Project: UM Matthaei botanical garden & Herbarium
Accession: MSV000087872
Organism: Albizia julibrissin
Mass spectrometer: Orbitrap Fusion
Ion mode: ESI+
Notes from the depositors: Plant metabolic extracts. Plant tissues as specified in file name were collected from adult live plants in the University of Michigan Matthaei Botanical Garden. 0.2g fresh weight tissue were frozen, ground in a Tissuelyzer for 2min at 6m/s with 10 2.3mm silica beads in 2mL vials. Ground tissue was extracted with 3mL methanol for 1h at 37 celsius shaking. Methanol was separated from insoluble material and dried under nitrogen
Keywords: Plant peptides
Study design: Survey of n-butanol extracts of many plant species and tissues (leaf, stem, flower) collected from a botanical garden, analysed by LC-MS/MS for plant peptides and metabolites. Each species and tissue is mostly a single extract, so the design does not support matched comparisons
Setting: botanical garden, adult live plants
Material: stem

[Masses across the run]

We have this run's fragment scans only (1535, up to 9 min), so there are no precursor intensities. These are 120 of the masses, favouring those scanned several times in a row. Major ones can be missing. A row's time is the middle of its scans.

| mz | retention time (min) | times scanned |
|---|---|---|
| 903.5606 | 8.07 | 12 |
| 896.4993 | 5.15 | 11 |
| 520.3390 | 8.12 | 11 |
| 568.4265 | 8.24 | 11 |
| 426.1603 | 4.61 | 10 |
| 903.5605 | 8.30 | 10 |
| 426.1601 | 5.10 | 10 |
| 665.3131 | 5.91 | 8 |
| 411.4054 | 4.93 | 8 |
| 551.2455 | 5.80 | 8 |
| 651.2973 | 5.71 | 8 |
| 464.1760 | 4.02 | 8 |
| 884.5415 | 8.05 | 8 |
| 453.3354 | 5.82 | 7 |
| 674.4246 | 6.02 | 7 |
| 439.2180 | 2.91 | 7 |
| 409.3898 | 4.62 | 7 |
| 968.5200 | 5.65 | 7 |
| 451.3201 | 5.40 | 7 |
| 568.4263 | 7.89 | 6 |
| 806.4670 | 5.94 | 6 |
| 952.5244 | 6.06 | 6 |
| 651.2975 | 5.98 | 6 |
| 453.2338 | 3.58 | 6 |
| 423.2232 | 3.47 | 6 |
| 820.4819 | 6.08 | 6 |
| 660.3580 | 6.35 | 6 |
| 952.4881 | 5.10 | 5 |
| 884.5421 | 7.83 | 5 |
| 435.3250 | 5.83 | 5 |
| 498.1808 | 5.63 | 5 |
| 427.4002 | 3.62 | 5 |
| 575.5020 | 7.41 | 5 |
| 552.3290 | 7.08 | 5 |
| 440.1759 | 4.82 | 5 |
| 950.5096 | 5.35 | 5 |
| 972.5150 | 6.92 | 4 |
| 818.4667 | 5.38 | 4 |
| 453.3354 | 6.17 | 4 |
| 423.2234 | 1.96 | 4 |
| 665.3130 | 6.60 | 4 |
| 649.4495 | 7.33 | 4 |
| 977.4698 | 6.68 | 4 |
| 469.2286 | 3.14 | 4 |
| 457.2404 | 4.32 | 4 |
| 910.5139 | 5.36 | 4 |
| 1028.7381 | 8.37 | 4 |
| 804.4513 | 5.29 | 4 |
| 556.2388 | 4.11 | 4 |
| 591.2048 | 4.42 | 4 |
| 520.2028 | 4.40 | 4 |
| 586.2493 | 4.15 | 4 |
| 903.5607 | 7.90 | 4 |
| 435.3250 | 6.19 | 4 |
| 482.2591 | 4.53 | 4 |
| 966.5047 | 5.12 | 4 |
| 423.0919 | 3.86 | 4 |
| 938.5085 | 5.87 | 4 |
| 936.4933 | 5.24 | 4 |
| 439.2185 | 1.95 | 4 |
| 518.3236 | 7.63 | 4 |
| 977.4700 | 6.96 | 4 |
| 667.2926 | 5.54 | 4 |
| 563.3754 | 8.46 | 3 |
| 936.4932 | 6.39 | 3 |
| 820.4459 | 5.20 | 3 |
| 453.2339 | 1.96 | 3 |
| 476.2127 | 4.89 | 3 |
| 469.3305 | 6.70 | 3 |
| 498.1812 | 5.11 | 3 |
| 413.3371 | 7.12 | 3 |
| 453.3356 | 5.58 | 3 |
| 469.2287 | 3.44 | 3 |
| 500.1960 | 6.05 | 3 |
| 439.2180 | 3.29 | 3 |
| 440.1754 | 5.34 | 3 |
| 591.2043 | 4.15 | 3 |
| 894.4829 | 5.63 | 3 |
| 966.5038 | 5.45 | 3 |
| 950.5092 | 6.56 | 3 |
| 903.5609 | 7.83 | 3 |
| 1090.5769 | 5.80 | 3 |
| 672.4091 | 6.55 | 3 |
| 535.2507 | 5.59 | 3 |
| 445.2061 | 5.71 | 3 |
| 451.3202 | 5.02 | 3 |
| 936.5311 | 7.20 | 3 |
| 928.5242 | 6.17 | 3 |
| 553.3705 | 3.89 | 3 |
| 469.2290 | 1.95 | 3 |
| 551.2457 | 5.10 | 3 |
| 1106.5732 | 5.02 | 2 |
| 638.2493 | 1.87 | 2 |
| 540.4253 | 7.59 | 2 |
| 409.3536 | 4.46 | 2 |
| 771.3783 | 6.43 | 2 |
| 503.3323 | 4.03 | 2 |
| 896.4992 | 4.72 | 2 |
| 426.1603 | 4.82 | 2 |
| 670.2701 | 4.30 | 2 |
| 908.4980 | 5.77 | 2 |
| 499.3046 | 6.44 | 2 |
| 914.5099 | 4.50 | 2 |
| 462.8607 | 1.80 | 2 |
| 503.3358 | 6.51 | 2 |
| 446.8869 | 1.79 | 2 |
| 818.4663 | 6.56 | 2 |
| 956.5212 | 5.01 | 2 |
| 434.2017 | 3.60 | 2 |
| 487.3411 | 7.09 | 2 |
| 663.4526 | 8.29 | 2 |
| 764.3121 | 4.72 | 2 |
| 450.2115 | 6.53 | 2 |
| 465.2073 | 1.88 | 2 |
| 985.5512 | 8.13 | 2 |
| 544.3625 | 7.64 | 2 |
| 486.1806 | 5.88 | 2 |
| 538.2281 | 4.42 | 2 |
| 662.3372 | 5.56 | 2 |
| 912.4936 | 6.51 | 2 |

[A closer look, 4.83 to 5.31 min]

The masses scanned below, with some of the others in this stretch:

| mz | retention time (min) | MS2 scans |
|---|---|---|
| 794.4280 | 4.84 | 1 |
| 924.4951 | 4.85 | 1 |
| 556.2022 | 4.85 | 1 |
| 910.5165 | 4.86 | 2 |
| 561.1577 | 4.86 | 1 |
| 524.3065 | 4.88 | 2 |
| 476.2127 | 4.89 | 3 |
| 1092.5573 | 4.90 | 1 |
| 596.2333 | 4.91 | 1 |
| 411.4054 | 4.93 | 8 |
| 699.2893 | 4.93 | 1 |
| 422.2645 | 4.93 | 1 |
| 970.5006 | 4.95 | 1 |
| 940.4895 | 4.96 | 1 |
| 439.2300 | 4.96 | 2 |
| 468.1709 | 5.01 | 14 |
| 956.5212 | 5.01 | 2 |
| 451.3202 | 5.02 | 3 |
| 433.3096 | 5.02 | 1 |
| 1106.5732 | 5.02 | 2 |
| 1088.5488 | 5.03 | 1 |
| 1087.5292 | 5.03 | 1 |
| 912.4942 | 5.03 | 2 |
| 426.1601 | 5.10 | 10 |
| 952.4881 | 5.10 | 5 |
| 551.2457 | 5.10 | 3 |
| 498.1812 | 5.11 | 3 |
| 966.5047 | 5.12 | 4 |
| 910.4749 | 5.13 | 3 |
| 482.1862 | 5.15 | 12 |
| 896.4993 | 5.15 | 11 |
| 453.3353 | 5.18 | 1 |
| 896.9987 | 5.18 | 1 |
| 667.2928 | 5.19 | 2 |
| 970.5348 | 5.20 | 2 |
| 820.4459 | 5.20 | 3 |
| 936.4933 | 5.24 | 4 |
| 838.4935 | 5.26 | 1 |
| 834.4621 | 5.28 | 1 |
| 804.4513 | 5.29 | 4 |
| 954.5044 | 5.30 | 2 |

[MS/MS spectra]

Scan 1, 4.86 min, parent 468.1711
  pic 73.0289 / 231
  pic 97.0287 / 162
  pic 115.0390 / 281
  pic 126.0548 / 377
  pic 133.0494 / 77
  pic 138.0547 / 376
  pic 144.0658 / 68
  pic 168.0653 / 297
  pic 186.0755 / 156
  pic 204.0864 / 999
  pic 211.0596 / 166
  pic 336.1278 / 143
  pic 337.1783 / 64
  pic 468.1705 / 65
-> The ion is C18H30NO13+. Confidence 0.97. Likely class: Organooxygen compounds.
Annotated peaks: 468.1705 C18H30NO13+ precursor | 336.1278 C13H22NO9+ | 211.0596 C10H11O5+ | 204.0864 C8H14NO5+ | 186.0755 C8H12NO4+ | 168.0653 C8H10NO3+ | 144.0658 C6H10NO3+ | 138.0547 C7H8NO2+ | 133.0494 C5H9O4+ | 126.0548 C6H8NO2+ | 115.0390 C5H7O3+ | 97.0287 C5H5O2+ | 73.0289 C3H5O2+

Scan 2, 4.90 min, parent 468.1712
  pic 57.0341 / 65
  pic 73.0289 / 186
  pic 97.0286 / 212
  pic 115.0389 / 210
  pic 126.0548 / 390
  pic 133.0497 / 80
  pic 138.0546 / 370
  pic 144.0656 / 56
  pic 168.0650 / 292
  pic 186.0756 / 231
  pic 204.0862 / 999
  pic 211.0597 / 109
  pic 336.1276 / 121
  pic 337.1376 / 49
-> The ion is C18H30NO13+. Confidence 0.97. Likely class: Organooxygen compounds.
Annotated peaks: 336.1276 C13H22NO9+ | 211.0597 C10H11O5+ | 204.0862 C8H14NO5+ | 186.0756 C8H12NO4+ | 168.0650 C8H10NO3+ | 144.0656 C6H10NO3+ | 138.0546 C7H8NO2+ | 133.0497 C5H9O4+ | 126.0548 C6H8NO2+ | 115.0389 C5H7O3+ | 97.0286 C5H5O2+ | 73.0289 C3H5O2+ | 57.0341 C3H5O+

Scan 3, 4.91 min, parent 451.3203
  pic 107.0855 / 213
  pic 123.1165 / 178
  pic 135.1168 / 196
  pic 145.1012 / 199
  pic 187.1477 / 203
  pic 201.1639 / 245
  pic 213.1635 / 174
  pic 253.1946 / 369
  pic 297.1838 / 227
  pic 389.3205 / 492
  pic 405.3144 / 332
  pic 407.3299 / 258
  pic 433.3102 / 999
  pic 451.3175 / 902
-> The ion is C30H43O3+. Confidence 1.00.
Annotated peaks: 451.3175 C30H43O3+ precursor | 433.3102 C30H41O2+ (loss of H2O) | 407.3299 C29H43O+ (loss of CO2) | 405.3144 C29H41O+ (loss of CH2O2) | 389.3205 C29H41+ (loss of CH2O3) | 297.1838 C20H25O2+ | 253.1946 C19H25+ | 213.1635 C16H21+ | 201.1639 C15H21+ | 187.1477 C14H19+ | 145.1012 C11H13+ | 135.1168 C10H15+ | 123.1165 C9H15+ | 107.0855 C8H11+

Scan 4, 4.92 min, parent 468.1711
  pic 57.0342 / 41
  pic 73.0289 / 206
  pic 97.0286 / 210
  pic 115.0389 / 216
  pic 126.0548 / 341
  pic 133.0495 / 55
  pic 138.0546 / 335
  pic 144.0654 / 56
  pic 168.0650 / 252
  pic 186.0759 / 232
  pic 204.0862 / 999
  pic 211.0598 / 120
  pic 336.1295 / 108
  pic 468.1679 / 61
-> The ion is C18H30NO13+. Confidence 0.97. Likely class: Organooxygen compounds.
Annotated peaks: 468.1679 C18H30NO13+ precursor | 336.1295 C13H22NO9+ | 211.0598 C10H11O5+ | 204.0862 C8H14NO5+ | 186.0759 C8H12NO4+ | 168.0650 C8H10NO3+ | 144.0654 C6H10NO3+ | 138.0546 C7H8NO2+ | 133.0495 C5H9O4+ | 126.0548 C6H8NO2+ | 115.0389 C5H7O3+ | 97.0286 C5H5O2+ | 73.0289 C3H5O2+ | 57.0342 C3H5O+

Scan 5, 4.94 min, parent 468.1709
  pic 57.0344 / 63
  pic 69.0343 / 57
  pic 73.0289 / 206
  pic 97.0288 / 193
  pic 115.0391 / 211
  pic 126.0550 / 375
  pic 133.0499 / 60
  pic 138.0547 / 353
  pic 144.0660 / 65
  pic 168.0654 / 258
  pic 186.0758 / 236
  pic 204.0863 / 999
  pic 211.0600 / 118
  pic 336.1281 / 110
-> The ion is C18H30NO13+. Confidence 0.97. Likely class: Organooxygen compounds.
Annotated peaks: 336.1281 C13H22NO9+ | 211.0600 C10H11O5+ | 204.0863 C8H14NO5+ | 186.0758 C8H12NO4+ | 168.0654 C8H10NO3+ | 144.0660 C6H10NO3+ | 138.0547 C7H8NO2+ | 133.0499 C5H9O4+ | 126.0550 C6H8NO2+ | 115.0391 C5H7O3+ | 97.0288 C5H5O2+ | 73.0289 C3H5O2+ | 69.0343 C4H5O+ | 57.0344 C3H5O+

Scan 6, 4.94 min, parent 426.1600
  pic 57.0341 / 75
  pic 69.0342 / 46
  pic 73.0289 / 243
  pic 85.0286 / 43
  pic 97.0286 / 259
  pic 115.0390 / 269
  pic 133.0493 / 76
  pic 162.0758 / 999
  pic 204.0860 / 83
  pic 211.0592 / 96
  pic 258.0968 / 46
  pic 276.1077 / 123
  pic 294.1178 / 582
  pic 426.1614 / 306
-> The ion is C16H28NO12+. Confidence 0.93.
Annotated peaks: 426.1614 C16H28NO12+ precursor | 294.1178 C11H20NO8+ | 276.1077 C11H18NO7+ | 258.0968 C11H16NO6+ | 211.0592 C10H11O5+ | 204.0860 C8H14NO5+ | 162.0758 C6H12NO4+ | 133.0493 C5H9O4+ | 115.0390 C5H7O3+ | 97.0286 C5H5O2+ | 85.0286 C4H5O2+ | 73.0289 C3H5O2+ | 69.0342 C4H5O+ | 57.0341 C3H5O+

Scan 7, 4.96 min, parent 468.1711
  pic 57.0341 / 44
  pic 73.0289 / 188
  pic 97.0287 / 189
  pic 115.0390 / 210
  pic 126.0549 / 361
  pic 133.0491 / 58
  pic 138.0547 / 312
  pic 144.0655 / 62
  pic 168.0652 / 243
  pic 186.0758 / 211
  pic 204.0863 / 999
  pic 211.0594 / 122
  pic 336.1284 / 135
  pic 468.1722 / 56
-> The ion is C18H30NO13+. Confidence 0.97. Likely class: Organooxygen compounds.
Annotated peaks: 468.1722 C18H30NO13+ precursor | 336.1284 C13H22NO9+ | 211.0594 C10H11O5+ | 204.0863 C8H14NO5+ | 186.0758 C8H12NO4+ | 168.0652 C8H10NO3+ | 144.0655 C6H10NO3+ | 138.0547 C7H8NO2+ | 133.0491 C5H9O4+ | 126.0549 C6H8NO2+ | 115.0390 C5H7O3+ | 97.0287 C5H5O2+ | 73.0289 C3H5O2+ | 57.0341 C3H5O+

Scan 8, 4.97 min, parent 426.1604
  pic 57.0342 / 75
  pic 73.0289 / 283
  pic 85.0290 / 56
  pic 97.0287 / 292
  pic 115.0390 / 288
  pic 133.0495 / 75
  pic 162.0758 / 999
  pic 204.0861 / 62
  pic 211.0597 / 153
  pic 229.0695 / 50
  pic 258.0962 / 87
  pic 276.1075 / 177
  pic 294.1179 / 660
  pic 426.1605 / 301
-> The ion is C16H28NO12+. Confidence 0.93.
Annotated peaks: 426.1605 C16H28NO12+ precursor | 294.1179 C11H20NO8+ | 276.1075 C11H18NO7+ | 258.0962 C11H16NO6+ | 229.0695 C10H13O6+ | 211.0597 C10H11O5+ | 204.0861 C8H14NO5+ | 162.0758 C6H12NO4+ | 133.0495 C5H9O4+ | 115.0390 C5H7O3+ | 97.0287 C5H5O2+ | 85.0290 C4H5O2+ | 73.0289 C3H5O2+ | 57.0342 C3H5O+

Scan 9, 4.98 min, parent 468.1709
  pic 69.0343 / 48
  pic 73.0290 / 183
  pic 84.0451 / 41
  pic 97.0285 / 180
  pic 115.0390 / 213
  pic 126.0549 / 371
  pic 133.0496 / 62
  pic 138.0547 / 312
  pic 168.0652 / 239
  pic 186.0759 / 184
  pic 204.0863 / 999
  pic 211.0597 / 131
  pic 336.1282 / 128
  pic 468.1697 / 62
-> The ion is C18H30NO13+. Confidence 0.97. Likely class: Organooxygen compounds.
Annotated peaks: 468.1697 C18H30NO13+ precursor | 336.1282 C13H22NO9+ | 211.0597 C10H11O5+ | 204.0863 C8H14NO5+ | 186.0759 C8H12NO4+ | 168.0652 C8H10NO3+ | 138.0547 C7H8NO2+ | 133.0496 C5H9O4+ | 126.0549 C6H8NO2+ | 115.0390 C5H7O3+ | 97.0285 C5H5O2+ | 84.0451 C4H6NO+ | 73.0290 C3H5O2+ | 69.0343 C4H5O+

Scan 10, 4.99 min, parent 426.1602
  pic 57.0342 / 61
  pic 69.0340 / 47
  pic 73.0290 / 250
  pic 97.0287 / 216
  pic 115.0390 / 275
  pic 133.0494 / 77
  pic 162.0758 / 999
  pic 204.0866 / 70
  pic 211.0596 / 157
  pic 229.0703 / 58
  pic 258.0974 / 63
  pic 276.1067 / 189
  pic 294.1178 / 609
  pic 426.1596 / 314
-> The ion is C16H28NO12+. Confidence 0.93.
Annotated peaks: 426.1596 C16H28NO12+ precursor | 294.1178 C11H20NO8+ | 276.1067 C11H18NO7+ | 258.0974 C11H16NO6+ | 229.0703 C10H13O6+ | 211.0596 C10H11O5+ | 204.0866 C8H14NO5+ | 162.0758 C6H12NO4+ | 133.0494 C5H9O4+ | 115.0390 C5H7O3+ | 97.0287 C5H5O2+ | 73.0290 C3H5O2+ | 69.0340 C4H5O+ | 57.0342 C3H5O+

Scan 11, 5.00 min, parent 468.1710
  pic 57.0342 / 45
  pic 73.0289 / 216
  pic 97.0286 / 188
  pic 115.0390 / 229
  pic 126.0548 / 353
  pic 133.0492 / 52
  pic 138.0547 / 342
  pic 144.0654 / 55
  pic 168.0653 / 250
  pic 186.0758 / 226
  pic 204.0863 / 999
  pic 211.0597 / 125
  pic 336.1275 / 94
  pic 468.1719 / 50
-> The ion is C18H30NO13+. Confidence 0.97. Likely class: Organooxygen compounds.
Annotated peaks: 468.1719 C18H30NO13+ precursor | 336.1275 C13H22NO9+ | 211.0597 C10H11O5+ | 204.0863 C8H14NO5+ | 186.0758 C8H12NO4+ | 168.0653 C8H10NO3+ | 144.0654 C6H10NO3+ | 138.0547 C7H8NO2+ | 133.0492 C5H9O4+ | 126.0548 C6H8NO2+ | 115.0390 C5H7O3+ | 97.0286 C5H5O2+ | 73.0289 C3H5O2+ | 57.0342 C3H5O+

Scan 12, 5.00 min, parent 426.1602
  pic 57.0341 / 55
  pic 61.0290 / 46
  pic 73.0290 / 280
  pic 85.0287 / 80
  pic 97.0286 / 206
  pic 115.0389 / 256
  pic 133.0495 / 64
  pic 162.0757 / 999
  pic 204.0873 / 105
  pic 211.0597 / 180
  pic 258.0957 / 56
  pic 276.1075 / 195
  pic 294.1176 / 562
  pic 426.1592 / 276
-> The ion is C16H28NO12+. Confidence 0.93.
Annotated peaks: 426.1592 C16H28NO12+ precursor | 294.1176 C11H20NO8+ | 276.1075 C11H18NO7+ | 258.0957 C11H16NO6+ | 211.0597 C10H11O5+ | 204.0873 C8H14NO5+ | 162.0757 C6H12NO4+ | 133.0495 C5H9O4+ | 115.0389 C5H7O3+ | 97.0286 C5H5O2+ | 85.0287 C4H5O2+ | 73.0290 C3H5O2+ | 61.0290 C2H5O2+ | 57.0341 C3H5O+

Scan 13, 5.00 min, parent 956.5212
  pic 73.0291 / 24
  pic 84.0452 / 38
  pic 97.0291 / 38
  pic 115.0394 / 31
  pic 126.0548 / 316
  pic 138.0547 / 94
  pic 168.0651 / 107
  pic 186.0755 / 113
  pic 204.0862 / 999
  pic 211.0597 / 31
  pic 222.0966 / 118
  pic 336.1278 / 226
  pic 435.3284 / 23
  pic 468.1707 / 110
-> Tentatively Prosapogenin 2, CC(=O)NC1C(OC2CCC3(C)C(CCC4(C)C3CC=C3C5CC(C)(C)C(O)CC5(C(=O)O)C(O)CC34C)C2(C)C)OC(COC2OCC(O)C(O)C2OC2OCC(O)C(O)C2O)C(O)C1O or a related isomer (C48H77NO18, [M+H]+). Confidence 0.52.
Annotated peaks: 468.1707 C18H30NO13+ | 336.1278 C13H22NO9+ | 222.0966 C8H16NO6+ | 204.0862 C8H14NO5+ | 186.0755 C8H12NO4+ | 168.0651 C8H10NO3+ | 138.0547 C7H8NO2+ | 126.0548 C6H8NO2+
Possible structures for C48H77NO18 [M+H]+ (probability): Prosapogenin 2, CC(=O)NC1C(OC2CCC3(C)C(CCC4(C)C3CC=C3C5CC(C)(C)C(O)CC5(C(=O)O)C(O)CC34C)C2(C)C)OC(COC2OCC(O)C(O)C2OC2OCC(O)C(O)C2O)C(O)C1O, p=35% | other, p=65%

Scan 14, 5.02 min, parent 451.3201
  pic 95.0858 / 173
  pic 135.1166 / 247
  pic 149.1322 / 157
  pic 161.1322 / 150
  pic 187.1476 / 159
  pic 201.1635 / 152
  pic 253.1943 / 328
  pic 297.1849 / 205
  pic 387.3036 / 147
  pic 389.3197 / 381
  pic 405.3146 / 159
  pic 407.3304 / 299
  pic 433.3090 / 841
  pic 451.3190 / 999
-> The ion is C30H43O3+. Confidence 1.00.
Annotated peaks: 451.3190 C30H43O3+ precursor | 433.3090 C30H41O2+ (loss of H2O) | 407.3304 C29H43O+ (loss of CO2) | 405.3146 C29H41O+ (loss of CH2O2) | 389.3197 C29H41+ (loss of CH2O3) | 387.3036 C29H39+ (loss of CH2O2 + H2O) | 297.1849 C20H25O2+ | 253.1943 C19H25+ | 201.1635 C15H21+ | 187.1476 C14H19+ | 161.1322 C12H17+ | 149.1322 C11H17+ | 135.1166 C10H15+ | 95.0858 C7H11+

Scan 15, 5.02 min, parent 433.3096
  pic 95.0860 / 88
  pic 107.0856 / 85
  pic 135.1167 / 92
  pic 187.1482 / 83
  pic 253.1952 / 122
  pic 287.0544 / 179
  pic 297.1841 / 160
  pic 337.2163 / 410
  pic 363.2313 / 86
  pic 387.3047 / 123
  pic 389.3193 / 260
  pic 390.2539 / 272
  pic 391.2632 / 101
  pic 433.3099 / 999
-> Ion formula probably C30H41O2+. Confidence 0.85.
Annotated peaks: 433.3099 C30H41O2+ precursor | 391.2632 C27H35O2+ (loss of C3H6) | 390.2539 C27H34O2+• | 389.3193 C29H41+ (loss of CO2) | 387.3047 C29H39+ (loss of CH2O2) | 363.2313 C25H31O2+ (loss of C5H10) | 337.2163 C23H29O2+ (loss of C7H12) | 297.1841 C20H25O2+ | 253.1952 C19H25+ | 187.1482 C14H19+ | 135.1167 C10H15+ | 107.0856 C8H11+ | 95.0860 C7H11+

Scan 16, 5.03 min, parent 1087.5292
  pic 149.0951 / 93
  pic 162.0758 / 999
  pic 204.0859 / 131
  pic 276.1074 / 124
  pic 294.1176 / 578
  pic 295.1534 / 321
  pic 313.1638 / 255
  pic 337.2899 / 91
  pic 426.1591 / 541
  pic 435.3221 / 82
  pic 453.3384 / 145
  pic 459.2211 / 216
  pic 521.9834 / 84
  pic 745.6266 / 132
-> The ion is C51H84NaO23+. Another ion of the same compound would help confirm this. Some main peaks are unassigned, so the spectrum may be mixed.

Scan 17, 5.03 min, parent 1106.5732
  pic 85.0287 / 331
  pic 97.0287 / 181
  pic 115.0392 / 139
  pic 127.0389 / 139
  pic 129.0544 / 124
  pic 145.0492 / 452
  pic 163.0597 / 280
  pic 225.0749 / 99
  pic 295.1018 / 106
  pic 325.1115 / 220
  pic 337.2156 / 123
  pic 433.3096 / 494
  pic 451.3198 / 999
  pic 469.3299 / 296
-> C53H88NO23+; most likely C53H84O23 as [M+NH4]+. No structure assigned. Confidence 0.99.
Annotated peaks: 469.3299 C30H45O4+ | 451.3198 C30H43O3+ | 433.3096 C30H41O2+ | 337.2156 C23H29O2+ | 325.1115 C12H21O10+ | 295.1018 C11H19O9+ | 225.0749 C11H13O5+ | 163.0597 C6H11O5+ | 145.0492 C6H9O4+ | 129.0544 C6H9O3+ | 127.0389 C6H7O3+ | 115.0392 C5H7O3+ | 97.0287 C5H5O2+ | 85.0287 C4H5O2+

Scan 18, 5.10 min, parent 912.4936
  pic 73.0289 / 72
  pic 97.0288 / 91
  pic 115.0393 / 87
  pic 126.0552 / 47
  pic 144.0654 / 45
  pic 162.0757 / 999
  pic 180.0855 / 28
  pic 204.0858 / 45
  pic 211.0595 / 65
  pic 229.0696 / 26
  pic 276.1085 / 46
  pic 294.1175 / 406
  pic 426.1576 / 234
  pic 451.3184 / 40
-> Ion formula probably C46H74NO17+. Another ion of the same compound would help confirm this. Confidence 0.62.
Annotated peaks: 294.1175 C11H20NO8+ | 276.1085 C11H18NO7+ | 211.0595 C10H11O5+ | 204.0858 C8H14NO5+ | 162.0757 C6H12NO4+ | 144.0654 C6H10NO3+ | 126.0552 C6H8NO2+ | 115.0393 C5H7O3+ | 97.0288 C5H5O2+ | 73.0289 C3H5O2+

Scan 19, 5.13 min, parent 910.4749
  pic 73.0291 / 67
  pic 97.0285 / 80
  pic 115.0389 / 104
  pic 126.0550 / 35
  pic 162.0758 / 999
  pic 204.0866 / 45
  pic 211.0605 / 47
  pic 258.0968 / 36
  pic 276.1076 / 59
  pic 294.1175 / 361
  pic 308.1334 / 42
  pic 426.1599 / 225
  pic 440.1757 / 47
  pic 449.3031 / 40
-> Fragments with one fitting formula: 115.0389 C5H7O3+, 97.0285 C5H5O2+, 73.0291 C3H5O2+. No formula scored well. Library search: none.

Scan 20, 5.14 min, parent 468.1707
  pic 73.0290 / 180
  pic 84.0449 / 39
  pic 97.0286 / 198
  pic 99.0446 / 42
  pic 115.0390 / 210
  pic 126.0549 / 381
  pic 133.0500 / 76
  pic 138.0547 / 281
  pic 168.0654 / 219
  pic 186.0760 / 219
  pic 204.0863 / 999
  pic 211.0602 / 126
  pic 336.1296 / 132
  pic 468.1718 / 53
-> The ion is C18H30NO13+. Confidence 0.97. Likely class: Organooxygen compounds.
Annotated peaks: 468.1718 C18H30NO13+ precursor | 336.1296 C13H22NO9+ | 211.0602 C10H11O5+ | 204.0863 C8H14NO5+ | 186.0760 C8H12NO4+ | 168.0654 C8H10NO3+ | 138.0547 C7H8NO2+ | 133.0500 C5H9O4+ | 126.0549 C6H8NO2+ | 115.0390 C5H7O3+ | 99.0446 C5H7O2+ | 97.0286 C5H5O2+ | 73.0290 C3H5O2+

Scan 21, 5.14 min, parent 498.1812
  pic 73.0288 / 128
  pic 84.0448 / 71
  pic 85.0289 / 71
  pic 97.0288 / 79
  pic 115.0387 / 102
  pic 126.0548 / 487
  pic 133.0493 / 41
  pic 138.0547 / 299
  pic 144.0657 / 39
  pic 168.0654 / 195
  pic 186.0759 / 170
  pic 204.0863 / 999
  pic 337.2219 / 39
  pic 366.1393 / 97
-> The ion is C19H32NO14+. Confidence 0.98. Likely class: Organooxygen compounds.
Annotated peaks: 366.1393 C14H24NO10+ | 204.0863 C8H14NO5+ | 186.0759 C8H12NO4+ | 168.0654 C8H10NO3+ | 138.0547 C7H8NO2+ | 133.0493 C5H9O4+ | 126.0548 C6H8NO2+ | 115.0387 C5H7O3+ | 97.0288 C5H5O2+ | 85.0289 C4H5O2+ | 84.0448 C4H6NO+ | 73.0288 C3H5O2+

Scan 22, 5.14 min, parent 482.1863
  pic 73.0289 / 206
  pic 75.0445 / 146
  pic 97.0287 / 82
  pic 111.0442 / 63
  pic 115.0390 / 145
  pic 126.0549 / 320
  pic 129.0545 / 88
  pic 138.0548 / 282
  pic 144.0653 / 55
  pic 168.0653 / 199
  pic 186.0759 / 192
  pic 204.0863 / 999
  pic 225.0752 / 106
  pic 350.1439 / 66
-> Level 3: related to the [M+H-H2O]+ ion of Glycan Le-A Trisaccharide, CC(=O)NC1C(O)OC(CO)C(OC2OC(C)C(O)C(O)C2O)C1OC1OC(CO)C(O)C(O)C1O, with -CH2O (-30.0106 Da). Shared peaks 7, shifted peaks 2. That gives C19H32NO13+. Treat the relationship as a lead only.
Annotated peaks: 204.0863 C8H14NO5+ | 186.0759 C8H12NO4+ | 168.0653 C8H10NO3+ | 144.0653 C6H10NO3+ | 138.0548 C7H8NO2+ | 126.0549 C6H8NO2+ | 115.0390 C5H7O3+ | 111.0442 C6H7O2+ | 97.0287 C5H5O2+

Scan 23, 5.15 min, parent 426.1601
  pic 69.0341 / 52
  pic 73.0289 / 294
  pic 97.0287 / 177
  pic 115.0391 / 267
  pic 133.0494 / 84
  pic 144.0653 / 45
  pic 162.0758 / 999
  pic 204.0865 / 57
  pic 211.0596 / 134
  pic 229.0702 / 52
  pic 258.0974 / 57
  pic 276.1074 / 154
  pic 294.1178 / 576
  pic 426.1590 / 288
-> The ion is C16H28NO12+. Confidence 0.93.
Annotated peaks: 426.1590 C16H28NO12+ precursor | 294.1178 C11H20NO8+ | 276.1074 C11H18NO7+ | 258.0974 C11H16NO6+ | 229.0702 C10H13O6+ | 211.0596 C10H11O5+ | 204.0865 C8H14NO5+ | 162.0758 C6H12NO4+ | 144.0653 C6H10NO3+ | 133.0494 C5H9O4+ | 115.0391 C5H7O3+ | 97.0287 C5H5O2+ | 73.0289 C3H5O2+ | 69.0341 C4H5O+

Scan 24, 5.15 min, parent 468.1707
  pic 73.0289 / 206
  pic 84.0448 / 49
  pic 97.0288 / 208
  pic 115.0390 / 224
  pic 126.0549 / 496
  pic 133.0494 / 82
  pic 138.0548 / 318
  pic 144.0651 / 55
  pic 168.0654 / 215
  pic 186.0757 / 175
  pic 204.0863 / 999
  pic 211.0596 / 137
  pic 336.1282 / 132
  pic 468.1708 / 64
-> The ion is C18H30NO13+. Confidence 0.97. Likely class: Organooxygen compounds.
Annotated peaks: 468.1708 C18H30NO13+ precursor | 336.1282 C13H22NO9+ | 211.0596 C10H11O5+ | 204.0863 C8H14NO5+ | 186.0757 C8H12NO4+ | 168.0654 C8H10NO3+ | 144.0651 C6H10NO3+ | 138.0548 C7H8NO2+ | 133.0494 C5H9O4+ | 126.0549 C6H8NO2+ | 115.0390 C5H7O3+ | 97.0288 C5H5O2+ | 84.0448 C4H6NO+ | 73.0289 C3H5O2+

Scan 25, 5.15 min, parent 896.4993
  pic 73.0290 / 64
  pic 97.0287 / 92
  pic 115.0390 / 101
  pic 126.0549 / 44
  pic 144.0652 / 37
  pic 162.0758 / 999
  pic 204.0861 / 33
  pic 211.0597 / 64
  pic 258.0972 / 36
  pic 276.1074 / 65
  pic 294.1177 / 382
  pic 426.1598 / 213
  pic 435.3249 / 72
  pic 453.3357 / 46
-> Ion formula probably C46H74NO16+. Confidence 0.84. Likely class: Prenol lipids.
Annotated peaks: 453.3357 C30H45O3+ | 435.3249 C30H43O2+ | 426.1598 C16H28NO12+ | 294.1177 C11H20NO8+ | 276.1074 C11H18NO7+ | 211.0597 C10H11O5+ | 162.0758 C6H12NO4+ | 126.0549 C6H8NO2+ | 115.0390 C5H7O3+ | 97.0287 C5H5O2+ | 73.0290 C3H5O2+

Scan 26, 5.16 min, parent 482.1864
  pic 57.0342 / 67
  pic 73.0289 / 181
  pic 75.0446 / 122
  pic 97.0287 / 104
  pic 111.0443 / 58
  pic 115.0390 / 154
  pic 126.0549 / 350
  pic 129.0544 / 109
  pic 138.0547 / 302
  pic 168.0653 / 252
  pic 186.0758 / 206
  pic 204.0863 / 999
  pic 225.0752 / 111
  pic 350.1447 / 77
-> Level 3: related to the [M+H-H2O]+ ion of Glycan Le-A Trisaccharide, CC(=O)NC1C(O)OC(CO)C(OC2OC(C)C(O)C(O)C2O)C1OC1OC(CO)C(O)C(O)C1O, with -CH2O (-30.0106 Da). 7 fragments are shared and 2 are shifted. Ion formula C19H32NO13+. The formula is firmer than the structure.
Annotated peaks: 204.0863 C8H14NO5+ | 186.0758 C8H12NO4+ | 168.0653 C8H10NO3+ | 138.0547 C7H8NO2+ | 126.0549 C6H8NO2+ | 115.0390 C5H7O3+ | 111.0443 C6H7O2+ | 97.0287 C5H5O2+

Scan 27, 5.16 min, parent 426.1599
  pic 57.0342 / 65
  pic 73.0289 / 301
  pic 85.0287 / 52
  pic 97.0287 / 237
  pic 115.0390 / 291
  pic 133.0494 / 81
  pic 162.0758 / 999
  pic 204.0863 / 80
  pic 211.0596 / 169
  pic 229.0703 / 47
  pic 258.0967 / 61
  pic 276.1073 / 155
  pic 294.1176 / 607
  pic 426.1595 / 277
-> The ion is C16H28NO12+. Confidence 0.93.
Annotated peaks: 426.1595 C16H28NO12+ precursor | 294.1176 C11H20NO8+ | 276.1073 C11H18NO7+ | 258.0967 C11H16NO6+ | 229.0703 C10H13O6+ | 211.0596 C10H11O5+ | 204.0863 C8H14NO5+ | 162.0758 C6H12NO4+ | 133.0494 C5H9O4+ | 115.0390 C5H7O3+ | 97.0287 C5H5O2+ | 85.0287 C4H5O2+ | 73.0289 C3H5O2+ | 57.0342 C3H5O+

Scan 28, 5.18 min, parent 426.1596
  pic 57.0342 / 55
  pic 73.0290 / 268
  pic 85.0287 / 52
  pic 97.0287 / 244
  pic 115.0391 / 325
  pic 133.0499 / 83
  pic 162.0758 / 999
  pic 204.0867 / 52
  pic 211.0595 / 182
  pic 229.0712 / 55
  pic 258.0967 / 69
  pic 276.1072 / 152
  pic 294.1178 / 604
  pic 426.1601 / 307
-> The ion is C16H28NO12+. Confidence 0.93.
Annotated peaks: 426.1601 C16H28NO12+ precursor | 294.1178 C11H20NO8+ | 276.1072 C11H18NO7+ | 258.0967 C11H16NO6+ | 229.0712 C10H13O6+ | 211.0595 C10H11O5+ | 204.0867 C8H14NO5+ | 162.0758 C6H12NO4+ | 133.0499 C5H9O4+ | 115.0391 C5H7O3+ | 97.0287 C5H5O2+ | 85.0287 C4H5O2+ | 73.0290 C3H5O2+ | 57.0342 C3H5O+

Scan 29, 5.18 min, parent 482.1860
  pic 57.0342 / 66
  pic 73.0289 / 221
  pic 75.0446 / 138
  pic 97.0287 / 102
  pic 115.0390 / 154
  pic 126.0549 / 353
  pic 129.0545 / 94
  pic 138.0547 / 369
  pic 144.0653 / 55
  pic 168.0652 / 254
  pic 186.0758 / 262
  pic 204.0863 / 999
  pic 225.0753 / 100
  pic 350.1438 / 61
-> Level 3: related to the [M+H-H2O]+ ion of Glycan Le-A Trisaccharide, CC(=O)NC1C(O)OC(CO)C(OC2OC(C)C(O)C(O)C2O)C1OC1OC(CO)C(O)C(O)C1O, with -CH2O (-30.0106 Da). 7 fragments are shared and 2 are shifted. That gives C19H32NO13+. The scaffold is a hypothesis.
Annotated peaks: 204.0863 C8H14NO5+ | 186.0758 C8H12NO4+ | 168.0652 C8H10NO3+ | 144.0653 C6H10NO3+ | 138.0547 C7H8NO2+ | 126.0549 C6H8NO2+ | 115.0390 C5H7O3+ | 97.0287 C5H5O2+

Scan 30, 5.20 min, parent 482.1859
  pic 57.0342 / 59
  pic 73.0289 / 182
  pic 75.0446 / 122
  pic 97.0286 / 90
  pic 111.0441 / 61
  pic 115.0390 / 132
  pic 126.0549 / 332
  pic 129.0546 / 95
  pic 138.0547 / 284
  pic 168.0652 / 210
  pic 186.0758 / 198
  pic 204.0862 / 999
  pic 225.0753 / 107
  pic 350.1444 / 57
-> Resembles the [M+H-H2O]+ spectrum of Glycan Le-A Trisaccharide (CC(=O)NC1C(O)OC(CO)C(OC2OC(C)C(O)C(O)C2O)C1OC1OC(CO)C(O)C(O)C1O, m/z 512.1974); the precursor differs by -CH2O. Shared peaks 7, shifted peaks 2. Ion formula C19H32NO13+. The formula is firmer than the structure.
Annotated peaks: 204.0862 C8H14NO5+ | 186.0758 C8H12NO4+ | 168.0652 C8H10NO3+ | 138.0547 C7H8NO2+ | 126.0549 C6H8NO2+ | 115.0390 C5H7O3+ | 111.0441 C6H7O2+ | 97.0286 C5H5O2+

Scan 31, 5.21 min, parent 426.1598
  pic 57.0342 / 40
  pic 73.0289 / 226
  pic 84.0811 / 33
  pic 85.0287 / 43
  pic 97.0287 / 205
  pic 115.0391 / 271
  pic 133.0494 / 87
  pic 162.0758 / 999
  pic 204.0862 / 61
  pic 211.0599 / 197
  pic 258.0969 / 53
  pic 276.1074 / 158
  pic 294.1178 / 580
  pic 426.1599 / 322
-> The ion is C16H28NO12+. Confidence 0.93.
Annotated peaks: 426.1599 C16H28NO12+ precursor | 294.1178 C11H20NO8+ | 276.1074 C11H18NO7+ | 258.0969 C11H16NO6+ | 211.0599 C10H11O5+ | 204.0862 C8H14NO5+ | 162.0758 C6H12NO4+ | 133.0494 C5H9O4+ | 115.0391 C5H7O3+ | 97.0287 C5H5O2+ | 85.0287 C4H5O2+ | 73.0289 C3H5O2+ | 57.0342 C3H5O+

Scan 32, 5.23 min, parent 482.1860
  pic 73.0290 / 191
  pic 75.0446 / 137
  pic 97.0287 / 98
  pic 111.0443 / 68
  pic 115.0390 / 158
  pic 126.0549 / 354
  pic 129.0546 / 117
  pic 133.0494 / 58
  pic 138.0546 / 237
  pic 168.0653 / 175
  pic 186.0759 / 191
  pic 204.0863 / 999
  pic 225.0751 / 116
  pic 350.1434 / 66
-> The ion is C19H32NO13+. Confidence 1.00. Likely class: Organooxygen compounds.
Annotated peaks: 350.1434 C14H24NO9+ | 225.0751 C11H13O5+ | 204.0863 C8H14NO5+ | 186.0759 C8H12NO4+ | 168.0653 C8H10NO3+ | 138.0546 C7H8NO2+ | 133.0494 C5H9O4+ | 129.0546 C6H9O3+ | 126.0549 C6H8NO2+ | 115.0390 C5H7O3+ | 111.0443 C6H7O2+ | 97.0287 C5H5O2+ | 75.0446 C3H7O2+ | 73.0290 C3H5O2+

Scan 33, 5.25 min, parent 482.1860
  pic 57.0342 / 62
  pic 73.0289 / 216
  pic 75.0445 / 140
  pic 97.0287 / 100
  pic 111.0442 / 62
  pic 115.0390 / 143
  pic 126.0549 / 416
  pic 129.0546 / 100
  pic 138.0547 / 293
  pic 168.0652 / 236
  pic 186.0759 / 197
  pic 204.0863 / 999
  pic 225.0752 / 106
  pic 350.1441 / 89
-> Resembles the [M+H-H2O]+ spectrum of Glycan Le-A Trisaccharide (CC(=O)NC1C(O)OC(CO)C(OC2OC(C)C(O)C(O)C2O)C1OC1OC(CO)C(O)C(O)C1O, m/z 512.1974); the precursor differs by -CH2O. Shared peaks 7, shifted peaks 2. Ion formula C19H32NO13+. The scaffold is a hypothesis.
Annotated peaks: 204.0863 C8H14NO5+ | 186.0759 C8H12NO4+ | 168.0652 C8H10NO3+ | 138.0547 C7H8NO2+ | 126.0549 C6H8NO2+ | 115.0390 C5H7O3+ | 111.0442 C6H7O2+ | 97.0287 C5H5O2+

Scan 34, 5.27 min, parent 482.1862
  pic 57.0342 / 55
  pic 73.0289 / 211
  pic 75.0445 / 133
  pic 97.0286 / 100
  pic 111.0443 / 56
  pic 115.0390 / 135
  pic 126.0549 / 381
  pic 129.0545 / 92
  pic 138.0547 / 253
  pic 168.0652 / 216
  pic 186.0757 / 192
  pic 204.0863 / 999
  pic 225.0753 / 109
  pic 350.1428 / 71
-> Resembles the [M+H-H2O]+ spectrum of Glycan Le-A Trisaccharide (CC(=O)NC1C(O)OC(CO)C(OC2OC(C)C(O)C(O)C2O)C1OC1OC(CO)C(O)C(O)C1O, m/z 512.1974); the precursor differs by -CH2O. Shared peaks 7, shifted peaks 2. Ion formula C19H32NO13+. The formula is firmer than the structure.
Annotated peaks: 204.0863 C8H14NO5+ | 186.0757 C8H12NO4+ | 168.0652 C8H10NO3+ | 138.0547 C7H8NO2+ | 126.0549 C6H8NO2+ | 115.0390 C5H7O3+ | 111.0443 C6H7O2+ | 97.0286 C5H5O2+

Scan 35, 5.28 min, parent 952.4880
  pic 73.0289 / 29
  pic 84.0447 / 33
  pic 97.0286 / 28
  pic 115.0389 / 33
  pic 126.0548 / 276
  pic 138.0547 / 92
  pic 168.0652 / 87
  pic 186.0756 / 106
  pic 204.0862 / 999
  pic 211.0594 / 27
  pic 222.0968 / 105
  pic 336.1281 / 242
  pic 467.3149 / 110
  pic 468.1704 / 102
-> Ion formula probably C48H74NO18+. Confidence 0.51.
Annotated peaks: 468.1704 C18H30NO13+ | 467.3149 C30H43O4+ | 336.1281 C13H22NO9+ | 222.0968 C8H16NO6+ | 204.0862 C8H14NO5+ | 186.0756 C8H12NO4+ | 168.0652 C8H10NO3+ | 138.0547 C7H8NO2+ | 126.0548 C6H8NO2+

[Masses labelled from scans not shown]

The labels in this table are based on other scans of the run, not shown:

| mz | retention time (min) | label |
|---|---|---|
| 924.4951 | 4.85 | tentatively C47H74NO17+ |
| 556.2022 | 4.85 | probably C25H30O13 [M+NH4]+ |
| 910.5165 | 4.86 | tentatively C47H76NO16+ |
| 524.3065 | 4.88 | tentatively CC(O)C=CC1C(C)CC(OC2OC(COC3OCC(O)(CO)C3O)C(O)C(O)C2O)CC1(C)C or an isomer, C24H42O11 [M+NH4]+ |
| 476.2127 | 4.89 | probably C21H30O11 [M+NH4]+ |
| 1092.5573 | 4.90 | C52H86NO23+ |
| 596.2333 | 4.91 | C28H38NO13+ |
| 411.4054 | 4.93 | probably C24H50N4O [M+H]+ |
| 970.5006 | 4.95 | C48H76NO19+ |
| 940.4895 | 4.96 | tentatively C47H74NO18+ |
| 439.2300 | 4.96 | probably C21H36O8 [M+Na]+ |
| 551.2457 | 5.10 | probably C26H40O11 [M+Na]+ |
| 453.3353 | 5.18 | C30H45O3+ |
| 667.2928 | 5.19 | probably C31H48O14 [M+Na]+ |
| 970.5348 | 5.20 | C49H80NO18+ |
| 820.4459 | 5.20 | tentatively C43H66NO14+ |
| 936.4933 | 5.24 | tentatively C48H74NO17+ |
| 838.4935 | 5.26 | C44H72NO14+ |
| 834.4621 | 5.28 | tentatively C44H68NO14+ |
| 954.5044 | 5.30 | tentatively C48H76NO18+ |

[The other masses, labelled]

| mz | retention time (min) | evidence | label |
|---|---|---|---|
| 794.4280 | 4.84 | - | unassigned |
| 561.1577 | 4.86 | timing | probably [M+Na]+ of the molecule that gives 556.2022 (C25H30O13) |
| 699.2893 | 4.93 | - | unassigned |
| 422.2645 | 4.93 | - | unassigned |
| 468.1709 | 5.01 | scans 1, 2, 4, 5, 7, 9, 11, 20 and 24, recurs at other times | C18H30NO13+ (perhaps background, or a peak's tail) |
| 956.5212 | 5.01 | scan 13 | tentatively Prosapogenin 2 or an isomer, C48H77NO18 [M+H]+ |
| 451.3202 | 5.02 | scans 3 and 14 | C30H43O3+ |
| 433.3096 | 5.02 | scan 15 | tentatively C30H41O2+ |
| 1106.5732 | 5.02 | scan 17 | probably C53H84O23 [M+NH4]+ |
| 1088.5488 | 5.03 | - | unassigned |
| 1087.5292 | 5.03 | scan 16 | probably C51H84NaO23+ (the spectrum may be mixed) |
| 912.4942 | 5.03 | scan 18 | tentatively C46H74NO17+ |
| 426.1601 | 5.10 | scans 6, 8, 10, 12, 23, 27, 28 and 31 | C16H28NO12+ |
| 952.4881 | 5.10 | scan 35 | tentatively C48H74NO18+ |
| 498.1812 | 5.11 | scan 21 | C19H32NO14+ |
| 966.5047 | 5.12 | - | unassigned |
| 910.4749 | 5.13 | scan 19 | unassigned |
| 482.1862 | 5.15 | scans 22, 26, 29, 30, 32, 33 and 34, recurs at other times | C19H32NO13+ (perhaps background, or a peak's tail) |
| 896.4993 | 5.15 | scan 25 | tentatively C46H74NO16+ |
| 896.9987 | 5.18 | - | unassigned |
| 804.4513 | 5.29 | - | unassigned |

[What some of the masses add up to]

- At 4.85 min, 2 masses probably come from one molecule, C25H30O13: 556.2022 [M+NH4]+ and 561.1577 [M+Na]+.